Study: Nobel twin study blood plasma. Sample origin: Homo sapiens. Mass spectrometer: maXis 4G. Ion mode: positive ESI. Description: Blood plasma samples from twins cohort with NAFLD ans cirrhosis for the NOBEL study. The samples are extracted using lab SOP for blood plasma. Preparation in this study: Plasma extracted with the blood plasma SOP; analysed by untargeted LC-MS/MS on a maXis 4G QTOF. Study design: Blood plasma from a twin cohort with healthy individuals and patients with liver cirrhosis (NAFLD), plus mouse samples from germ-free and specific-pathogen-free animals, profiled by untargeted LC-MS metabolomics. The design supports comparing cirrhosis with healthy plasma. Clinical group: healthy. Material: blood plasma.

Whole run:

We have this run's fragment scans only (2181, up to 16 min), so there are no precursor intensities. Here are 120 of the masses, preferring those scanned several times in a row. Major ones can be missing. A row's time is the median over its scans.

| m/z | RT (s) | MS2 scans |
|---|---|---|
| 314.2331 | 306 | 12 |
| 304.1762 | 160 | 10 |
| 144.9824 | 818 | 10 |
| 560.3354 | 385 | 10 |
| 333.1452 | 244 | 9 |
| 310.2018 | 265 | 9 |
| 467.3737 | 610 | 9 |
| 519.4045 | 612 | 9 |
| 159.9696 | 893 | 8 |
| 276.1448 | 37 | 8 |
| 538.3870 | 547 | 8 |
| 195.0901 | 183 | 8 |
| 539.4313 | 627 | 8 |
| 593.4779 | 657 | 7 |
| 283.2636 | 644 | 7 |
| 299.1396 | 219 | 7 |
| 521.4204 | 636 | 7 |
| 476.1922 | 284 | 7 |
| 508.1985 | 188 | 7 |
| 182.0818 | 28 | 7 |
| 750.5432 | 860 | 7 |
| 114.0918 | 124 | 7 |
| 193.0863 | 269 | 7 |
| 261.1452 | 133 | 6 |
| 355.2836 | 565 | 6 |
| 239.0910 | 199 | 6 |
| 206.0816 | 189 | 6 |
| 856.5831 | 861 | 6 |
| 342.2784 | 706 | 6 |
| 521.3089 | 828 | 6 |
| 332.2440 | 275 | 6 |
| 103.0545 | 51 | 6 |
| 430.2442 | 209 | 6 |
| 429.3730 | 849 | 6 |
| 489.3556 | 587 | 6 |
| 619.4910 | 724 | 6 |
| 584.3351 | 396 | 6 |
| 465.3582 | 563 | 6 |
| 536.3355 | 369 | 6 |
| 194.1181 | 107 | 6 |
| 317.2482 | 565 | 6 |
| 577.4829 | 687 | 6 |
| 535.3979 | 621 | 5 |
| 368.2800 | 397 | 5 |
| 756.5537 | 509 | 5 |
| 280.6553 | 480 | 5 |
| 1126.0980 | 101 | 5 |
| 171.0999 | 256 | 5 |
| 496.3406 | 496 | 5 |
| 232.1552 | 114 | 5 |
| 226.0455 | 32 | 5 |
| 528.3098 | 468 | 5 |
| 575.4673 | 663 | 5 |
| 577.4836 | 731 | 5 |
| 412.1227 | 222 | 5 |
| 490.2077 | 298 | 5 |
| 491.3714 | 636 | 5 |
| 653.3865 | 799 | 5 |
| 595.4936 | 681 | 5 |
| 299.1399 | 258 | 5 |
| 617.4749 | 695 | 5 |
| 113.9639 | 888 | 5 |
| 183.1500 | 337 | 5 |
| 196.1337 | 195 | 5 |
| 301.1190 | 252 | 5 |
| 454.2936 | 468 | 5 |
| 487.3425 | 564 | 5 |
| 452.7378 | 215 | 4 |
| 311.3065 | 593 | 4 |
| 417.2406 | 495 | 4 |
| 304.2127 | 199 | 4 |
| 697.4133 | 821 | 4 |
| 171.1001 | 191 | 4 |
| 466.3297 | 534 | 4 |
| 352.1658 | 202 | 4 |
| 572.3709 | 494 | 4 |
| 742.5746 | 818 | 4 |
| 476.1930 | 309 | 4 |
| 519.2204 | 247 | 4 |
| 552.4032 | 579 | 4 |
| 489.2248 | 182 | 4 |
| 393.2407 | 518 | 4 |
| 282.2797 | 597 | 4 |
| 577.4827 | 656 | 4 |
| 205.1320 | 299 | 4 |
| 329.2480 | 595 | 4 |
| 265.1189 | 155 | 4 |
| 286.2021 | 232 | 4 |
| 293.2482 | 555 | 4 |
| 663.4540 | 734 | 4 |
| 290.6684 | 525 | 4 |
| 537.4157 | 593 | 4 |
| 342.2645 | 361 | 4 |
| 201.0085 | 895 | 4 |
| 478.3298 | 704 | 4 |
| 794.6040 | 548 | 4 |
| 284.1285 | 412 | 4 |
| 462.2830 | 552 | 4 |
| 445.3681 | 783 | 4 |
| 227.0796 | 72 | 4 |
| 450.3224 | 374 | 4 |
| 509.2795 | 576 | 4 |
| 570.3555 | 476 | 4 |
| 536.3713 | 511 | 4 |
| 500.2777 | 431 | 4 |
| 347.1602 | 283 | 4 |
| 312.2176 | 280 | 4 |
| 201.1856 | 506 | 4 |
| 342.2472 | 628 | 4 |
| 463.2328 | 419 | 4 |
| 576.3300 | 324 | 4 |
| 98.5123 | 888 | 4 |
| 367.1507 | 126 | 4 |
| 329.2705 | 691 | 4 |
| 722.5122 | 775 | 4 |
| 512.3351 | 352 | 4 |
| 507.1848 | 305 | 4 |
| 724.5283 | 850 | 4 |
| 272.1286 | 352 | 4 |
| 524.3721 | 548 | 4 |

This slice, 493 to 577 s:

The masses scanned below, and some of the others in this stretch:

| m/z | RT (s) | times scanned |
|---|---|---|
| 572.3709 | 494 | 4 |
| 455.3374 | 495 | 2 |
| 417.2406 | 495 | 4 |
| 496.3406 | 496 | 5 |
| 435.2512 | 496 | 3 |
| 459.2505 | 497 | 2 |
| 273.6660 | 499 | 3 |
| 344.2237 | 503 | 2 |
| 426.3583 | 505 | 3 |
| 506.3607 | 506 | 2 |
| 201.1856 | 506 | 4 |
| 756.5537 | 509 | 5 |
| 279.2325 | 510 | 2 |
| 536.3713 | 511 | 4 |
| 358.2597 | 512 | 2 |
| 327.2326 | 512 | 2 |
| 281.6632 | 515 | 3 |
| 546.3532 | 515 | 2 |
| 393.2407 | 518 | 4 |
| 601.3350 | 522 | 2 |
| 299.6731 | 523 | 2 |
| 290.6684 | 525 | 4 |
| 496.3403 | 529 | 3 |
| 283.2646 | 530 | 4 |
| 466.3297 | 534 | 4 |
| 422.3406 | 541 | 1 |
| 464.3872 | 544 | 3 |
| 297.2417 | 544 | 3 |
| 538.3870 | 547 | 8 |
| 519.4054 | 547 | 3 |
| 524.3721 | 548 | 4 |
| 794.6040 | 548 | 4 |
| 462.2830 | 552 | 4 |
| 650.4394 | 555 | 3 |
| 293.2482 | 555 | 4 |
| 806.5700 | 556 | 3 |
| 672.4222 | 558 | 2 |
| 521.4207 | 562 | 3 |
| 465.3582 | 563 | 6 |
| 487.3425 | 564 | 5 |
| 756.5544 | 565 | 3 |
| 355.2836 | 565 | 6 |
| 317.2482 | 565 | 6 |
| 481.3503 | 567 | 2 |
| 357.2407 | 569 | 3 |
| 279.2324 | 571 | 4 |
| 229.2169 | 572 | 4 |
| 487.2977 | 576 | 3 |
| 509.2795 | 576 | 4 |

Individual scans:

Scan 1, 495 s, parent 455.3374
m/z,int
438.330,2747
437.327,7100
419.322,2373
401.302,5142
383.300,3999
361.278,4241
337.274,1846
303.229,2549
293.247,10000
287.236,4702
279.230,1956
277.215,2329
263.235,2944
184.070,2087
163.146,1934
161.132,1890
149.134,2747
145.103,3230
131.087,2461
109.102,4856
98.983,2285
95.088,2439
Best ion formula, uncertain: C26H47O6+.

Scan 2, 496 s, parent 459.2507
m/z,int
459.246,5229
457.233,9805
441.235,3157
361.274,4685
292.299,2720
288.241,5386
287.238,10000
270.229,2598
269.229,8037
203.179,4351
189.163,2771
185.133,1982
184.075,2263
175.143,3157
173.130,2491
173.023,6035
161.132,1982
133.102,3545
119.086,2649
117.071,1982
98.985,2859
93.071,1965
Losses from the precursor: H3PO4 to 361.274. Low-mass fragments fit 133.102 C10H13+, 119.086 C9H11+, 93.071 C7H9+.

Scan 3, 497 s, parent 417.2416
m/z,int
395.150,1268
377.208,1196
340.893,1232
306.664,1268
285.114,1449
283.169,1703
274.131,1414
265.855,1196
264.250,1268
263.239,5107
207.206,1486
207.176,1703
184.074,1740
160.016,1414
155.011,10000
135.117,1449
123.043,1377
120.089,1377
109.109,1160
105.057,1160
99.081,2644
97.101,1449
Best ion formula, uncertain: C21H38O6P+. This scan alone may not settle the call.

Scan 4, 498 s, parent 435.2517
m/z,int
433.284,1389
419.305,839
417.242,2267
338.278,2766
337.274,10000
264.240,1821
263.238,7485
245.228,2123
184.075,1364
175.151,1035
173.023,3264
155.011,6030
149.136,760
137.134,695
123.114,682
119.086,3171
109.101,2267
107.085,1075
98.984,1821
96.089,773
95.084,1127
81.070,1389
Tentatively the lipid LPA 18:2 (C21H39O7P, [M+H]+). Estimated probability 0.52.
Peaks:
  81.070 C6H9+
  98.984 H4O4P+
  107.085 C8H11+
  109.101 C8H13+
  119.086 C9H11+
  155.011 C3H8O5P+
  245.228 C18H29+
  263.238 C18H31O+
  337.274 C21H37O3+
  417.242 C21H38O6P+

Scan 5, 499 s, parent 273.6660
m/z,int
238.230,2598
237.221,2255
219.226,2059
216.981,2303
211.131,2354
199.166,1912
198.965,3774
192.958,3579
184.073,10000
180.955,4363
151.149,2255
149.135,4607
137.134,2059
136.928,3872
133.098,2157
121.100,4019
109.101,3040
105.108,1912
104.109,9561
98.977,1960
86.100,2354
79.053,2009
Likely inorganic or metal-containing ion. This scan alone may not settle the call. Estimated probability 0.78.

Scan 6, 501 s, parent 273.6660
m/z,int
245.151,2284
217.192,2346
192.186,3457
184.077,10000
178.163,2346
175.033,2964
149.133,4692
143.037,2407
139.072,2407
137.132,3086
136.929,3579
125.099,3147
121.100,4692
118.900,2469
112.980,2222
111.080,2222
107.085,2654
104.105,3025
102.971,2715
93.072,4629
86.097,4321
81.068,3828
Likely inorganic or metal-containing ion. This scan alone may not settle the call. Estimated probability 0.78.

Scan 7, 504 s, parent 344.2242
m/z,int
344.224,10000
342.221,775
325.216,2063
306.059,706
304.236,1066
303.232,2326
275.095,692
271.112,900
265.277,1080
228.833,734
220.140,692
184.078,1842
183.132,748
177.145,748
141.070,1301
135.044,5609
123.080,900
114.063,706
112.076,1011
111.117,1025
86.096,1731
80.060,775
Best ion formula, uncertain: C21H30NO3+. This scan alone may not settle the call.

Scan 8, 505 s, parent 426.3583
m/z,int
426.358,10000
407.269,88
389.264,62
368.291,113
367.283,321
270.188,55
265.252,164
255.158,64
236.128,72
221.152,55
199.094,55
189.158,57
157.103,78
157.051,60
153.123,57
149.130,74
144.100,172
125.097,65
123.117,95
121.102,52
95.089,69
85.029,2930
Composition C25H48NO4+; not identified further. Estimated probability 0.98. Class: Fatty Acyls. This scan alone may not settle the call.
Peaks:
  85.029 C4H5O2+
  426.358 C25H48NO4+ (precursor)

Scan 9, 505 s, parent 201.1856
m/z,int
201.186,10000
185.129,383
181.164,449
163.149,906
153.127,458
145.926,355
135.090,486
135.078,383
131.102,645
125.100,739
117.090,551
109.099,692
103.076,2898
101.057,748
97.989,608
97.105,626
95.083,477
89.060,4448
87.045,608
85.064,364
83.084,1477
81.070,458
Composition C12H25O2+; not identified further. Estimated probability 0.91. Class: Fatty Acyls. This scan alone may not settle the call.
Peaks:
  81.070 C6H9+
  85.064 C5H9O+
  87.045 C4H7O2+
  103.076 C5H11O2+
  153.127 C10H17O+
  201.186 C12H25O2+ (precursor)

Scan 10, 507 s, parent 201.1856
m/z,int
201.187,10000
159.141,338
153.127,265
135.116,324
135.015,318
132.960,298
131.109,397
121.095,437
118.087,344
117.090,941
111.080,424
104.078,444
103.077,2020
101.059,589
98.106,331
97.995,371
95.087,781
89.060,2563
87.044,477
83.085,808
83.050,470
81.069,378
Composition C12H25O2+; not identified further. This scan alone may not settle the call.

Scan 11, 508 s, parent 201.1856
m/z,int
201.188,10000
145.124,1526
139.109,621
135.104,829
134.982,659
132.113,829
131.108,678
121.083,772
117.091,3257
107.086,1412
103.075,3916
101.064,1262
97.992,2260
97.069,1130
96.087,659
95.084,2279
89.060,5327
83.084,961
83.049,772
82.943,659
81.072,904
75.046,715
Losses from the precursor: C4H8 to 145.124. Low-mass fragments fit 117.091 C6H13O2+, 89.060 C4H9O2+. Possible markers: 89.060 (polyethylene glycol unit).

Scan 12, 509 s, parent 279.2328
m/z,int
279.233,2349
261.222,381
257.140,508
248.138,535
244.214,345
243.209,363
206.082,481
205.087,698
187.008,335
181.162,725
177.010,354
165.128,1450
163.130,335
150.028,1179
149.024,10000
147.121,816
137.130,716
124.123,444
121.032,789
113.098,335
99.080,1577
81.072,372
Best ion formula, uncertain: C18H31O2+. Much of the strong signal is not assigned to this ion.

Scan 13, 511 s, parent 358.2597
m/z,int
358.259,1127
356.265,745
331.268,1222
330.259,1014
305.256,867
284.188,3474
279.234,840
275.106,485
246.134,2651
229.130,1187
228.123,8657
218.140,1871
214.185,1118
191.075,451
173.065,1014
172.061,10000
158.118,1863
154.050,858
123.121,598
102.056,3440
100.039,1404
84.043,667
Likely formula C19H35NO5 ([M+H]+, ion C19H36NO5+). Estimated probability 0.86.
Peaks:
  100.039 C4H6NO2+
  102.056 C4H8NO2+
  154.050 C7H8NO3+
  158.118 C8H16NO2+
  172.061 C7H10NO4+
  218.140 C10H20NO4+
  228.123 C11H18NO4+
  246.134 C11H20NO5+
  358.259 C19H36NO5+ (precursor)

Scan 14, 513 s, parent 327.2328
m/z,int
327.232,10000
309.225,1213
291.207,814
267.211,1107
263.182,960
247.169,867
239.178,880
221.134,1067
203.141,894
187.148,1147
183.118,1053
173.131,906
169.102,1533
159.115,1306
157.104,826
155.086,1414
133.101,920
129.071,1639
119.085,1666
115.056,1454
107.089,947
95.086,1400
Best ion formula, uncertain: C22H31O2+.

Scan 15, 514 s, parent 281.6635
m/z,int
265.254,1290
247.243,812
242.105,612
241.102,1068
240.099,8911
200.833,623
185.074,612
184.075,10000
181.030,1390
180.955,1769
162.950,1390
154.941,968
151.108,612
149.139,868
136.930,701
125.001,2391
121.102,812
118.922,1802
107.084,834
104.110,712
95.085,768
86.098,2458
Unassigned.

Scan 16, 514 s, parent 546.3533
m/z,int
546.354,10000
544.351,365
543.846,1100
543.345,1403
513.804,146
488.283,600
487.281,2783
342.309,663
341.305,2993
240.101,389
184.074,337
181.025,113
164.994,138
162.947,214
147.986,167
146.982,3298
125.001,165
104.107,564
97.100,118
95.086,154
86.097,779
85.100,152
Likely the lipid LPC 18:0 (C26H54NO7P, [M+Na]+). Estimated probability 0.76.
Peaks:
  86.097 C5H12N+
  95.086 C7H11+
  104.107 C5H14NO+
  146.982 C2H5NaO4P+
  164.994 C2H7NaO5P+
  341.305 C21H41O3+
  487.281 C23H45NaO7P+

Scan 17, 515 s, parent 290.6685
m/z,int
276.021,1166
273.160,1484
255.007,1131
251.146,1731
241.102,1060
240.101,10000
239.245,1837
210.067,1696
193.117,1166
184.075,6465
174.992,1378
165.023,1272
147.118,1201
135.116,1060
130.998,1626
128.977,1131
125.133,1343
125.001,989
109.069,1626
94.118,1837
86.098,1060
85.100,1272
No confident match or formula.

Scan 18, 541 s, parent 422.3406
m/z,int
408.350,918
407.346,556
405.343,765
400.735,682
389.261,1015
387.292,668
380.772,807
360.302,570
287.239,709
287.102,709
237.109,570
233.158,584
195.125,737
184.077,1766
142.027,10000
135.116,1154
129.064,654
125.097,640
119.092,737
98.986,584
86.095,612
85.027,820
Low-mass fragments fit 135.116 C10H15+, 125.097 C8H13O+.

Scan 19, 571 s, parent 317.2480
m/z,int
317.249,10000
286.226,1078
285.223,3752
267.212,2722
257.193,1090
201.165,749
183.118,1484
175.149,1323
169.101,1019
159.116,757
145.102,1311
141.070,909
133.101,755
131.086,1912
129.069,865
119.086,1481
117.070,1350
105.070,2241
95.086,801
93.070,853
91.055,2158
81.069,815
Likely formula C21H32O2 ([M+H]+, ion C21H33O2+). Estimated probability 0.75. Class: Fatty Acyls.
Peaks:
  81.069 C6H9+
  91.055 C7H7+
  93.070 C7H9+
  95.086 C7H11+
  105.070 C8H9+
  117.070 C9H9+
  119.086 C9H11+
  129.069 C10H9+
  131.086 C10H11+
  133.101 C10H13+
  141.070 C11H9+
  145.102 C11H13+
  159.116 C12H15+
  169.101 C13H13+
  175.149 C13H19+
  267.212 C20H27+
  285.223 C20H29O+
  317.249 C21H33O2+ (precursor)

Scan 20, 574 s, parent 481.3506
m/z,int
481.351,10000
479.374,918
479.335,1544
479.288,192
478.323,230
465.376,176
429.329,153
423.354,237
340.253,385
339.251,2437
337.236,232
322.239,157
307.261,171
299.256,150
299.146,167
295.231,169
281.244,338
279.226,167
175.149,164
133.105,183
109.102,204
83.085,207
Best ion formula, uncertain: C26H50NaO6+. This scan alone may not settle the call.

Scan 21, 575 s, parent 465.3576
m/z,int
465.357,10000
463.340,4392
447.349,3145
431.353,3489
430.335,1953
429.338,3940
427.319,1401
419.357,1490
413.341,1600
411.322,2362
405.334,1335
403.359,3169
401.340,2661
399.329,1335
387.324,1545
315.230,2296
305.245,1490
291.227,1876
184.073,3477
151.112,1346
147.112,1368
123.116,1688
Losses from the precursor: 2 H2O to 429.338. Low-mass fragments fit 151.112 C10H15O+.

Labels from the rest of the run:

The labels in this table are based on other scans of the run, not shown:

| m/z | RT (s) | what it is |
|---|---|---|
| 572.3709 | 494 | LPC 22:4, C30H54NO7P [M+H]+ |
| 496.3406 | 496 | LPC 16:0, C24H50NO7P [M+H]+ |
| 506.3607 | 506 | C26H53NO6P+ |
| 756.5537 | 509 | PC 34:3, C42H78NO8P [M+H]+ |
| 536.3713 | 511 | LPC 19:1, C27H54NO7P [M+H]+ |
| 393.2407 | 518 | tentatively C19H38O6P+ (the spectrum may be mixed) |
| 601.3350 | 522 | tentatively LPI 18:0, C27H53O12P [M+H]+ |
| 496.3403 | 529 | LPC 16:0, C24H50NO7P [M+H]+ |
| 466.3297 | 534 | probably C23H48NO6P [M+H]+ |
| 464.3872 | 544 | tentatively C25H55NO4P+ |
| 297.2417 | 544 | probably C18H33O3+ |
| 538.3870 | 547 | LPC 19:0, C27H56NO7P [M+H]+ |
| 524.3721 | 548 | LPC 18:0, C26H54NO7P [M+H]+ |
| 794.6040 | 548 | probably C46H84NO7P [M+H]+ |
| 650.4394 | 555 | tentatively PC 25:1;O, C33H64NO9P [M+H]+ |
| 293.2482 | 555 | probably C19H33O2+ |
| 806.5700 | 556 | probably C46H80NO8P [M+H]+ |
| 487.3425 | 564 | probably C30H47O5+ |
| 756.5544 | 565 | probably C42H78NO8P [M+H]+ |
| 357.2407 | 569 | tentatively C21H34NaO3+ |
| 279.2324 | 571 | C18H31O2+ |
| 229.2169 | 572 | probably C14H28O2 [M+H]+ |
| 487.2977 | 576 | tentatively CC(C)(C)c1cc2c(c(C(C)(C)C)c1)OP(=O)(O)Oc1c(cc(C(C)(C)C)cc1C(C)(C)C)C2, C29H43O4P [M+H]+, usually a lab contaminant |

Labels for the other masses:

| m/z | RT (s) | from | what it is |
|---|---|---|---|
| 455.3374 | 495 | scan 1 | tentatively C26H47O6+ |
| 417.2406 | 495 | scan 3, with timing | probably [M+H-H2O]+ of the molecule that gives 435.2512 (tentatively LPA 18:2) |
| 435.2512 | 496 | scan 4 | tentatively LPA 18:2, C21H39O7P [M+H]+ |
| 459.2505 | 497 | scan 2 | unknown |
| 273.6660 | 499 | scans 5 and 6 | probably an inorganic or metal-containing ion |
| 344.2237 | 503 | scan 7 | tentatively C21H30NO3+ |
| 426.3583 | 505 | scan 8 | probably C25H48NO4+ |
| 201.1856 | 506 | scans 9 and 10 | probably C12H25O2+ |
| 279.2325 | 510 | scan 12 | tentatively C18H31O2+ (the spectrum may be mixed) |
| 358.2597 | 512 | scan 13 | probably C19H35NO5 [M+H]+ |
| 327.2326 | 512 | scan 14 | tentatively C22H31O2+ |
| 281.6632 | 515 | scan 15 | unknown |
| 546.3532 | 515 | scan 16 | likely LPC 18:0, C26H54NO7P [M+Na]+ |
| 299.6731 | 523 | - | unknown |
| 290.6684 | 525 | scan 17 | unknown |
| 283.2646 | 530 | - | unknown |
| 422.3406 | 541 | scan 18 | unknown |
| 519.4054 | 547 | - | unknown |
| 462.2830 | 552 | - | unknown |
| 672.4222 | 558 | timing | probably [M+Na]+ of the molecule that gives 650.4394 (tentatively PC 25:1;O) |
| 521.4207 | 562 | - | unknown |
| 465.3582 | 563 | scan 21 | unknown |
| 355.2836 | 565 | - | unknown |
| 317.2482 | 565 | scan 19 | probably C21H32O2 [M+H]+ |
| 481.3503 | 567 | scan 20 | tentatively C26H50NaO6+ |
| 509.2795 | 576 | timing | probably [M+Na]+ of the molecule that gives 487.2977 (C29H43O4P), usually a lab contaminant |

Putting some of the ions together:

- At 496 s, 2 masses probably come from one molecule, tentatively LPA 18:2 (C21H39O7P): 435.2512 [M+H]+ and 417.2406 [M+H-H2O]+.
- At 555 s, 2 masses probably come from one molecule, tentatively PC 25:1;O (C33H64NO9P): 650.4394 [M+H]+ and 672.4222 [M+Na]+.
- At 576 s, 2 masses probably come from one molecule, tentatively CC(C)(C)c1cc2c(c(C(C)(C)C)c1)OP(=O)(O)Oc1c(cc(C(C)(C)C)cc1C(C)(C)C)C2 (C29H43O4P), usually a lab contaminant: 487.2977 [M+H]+ and 509.2795 [M+Na]+.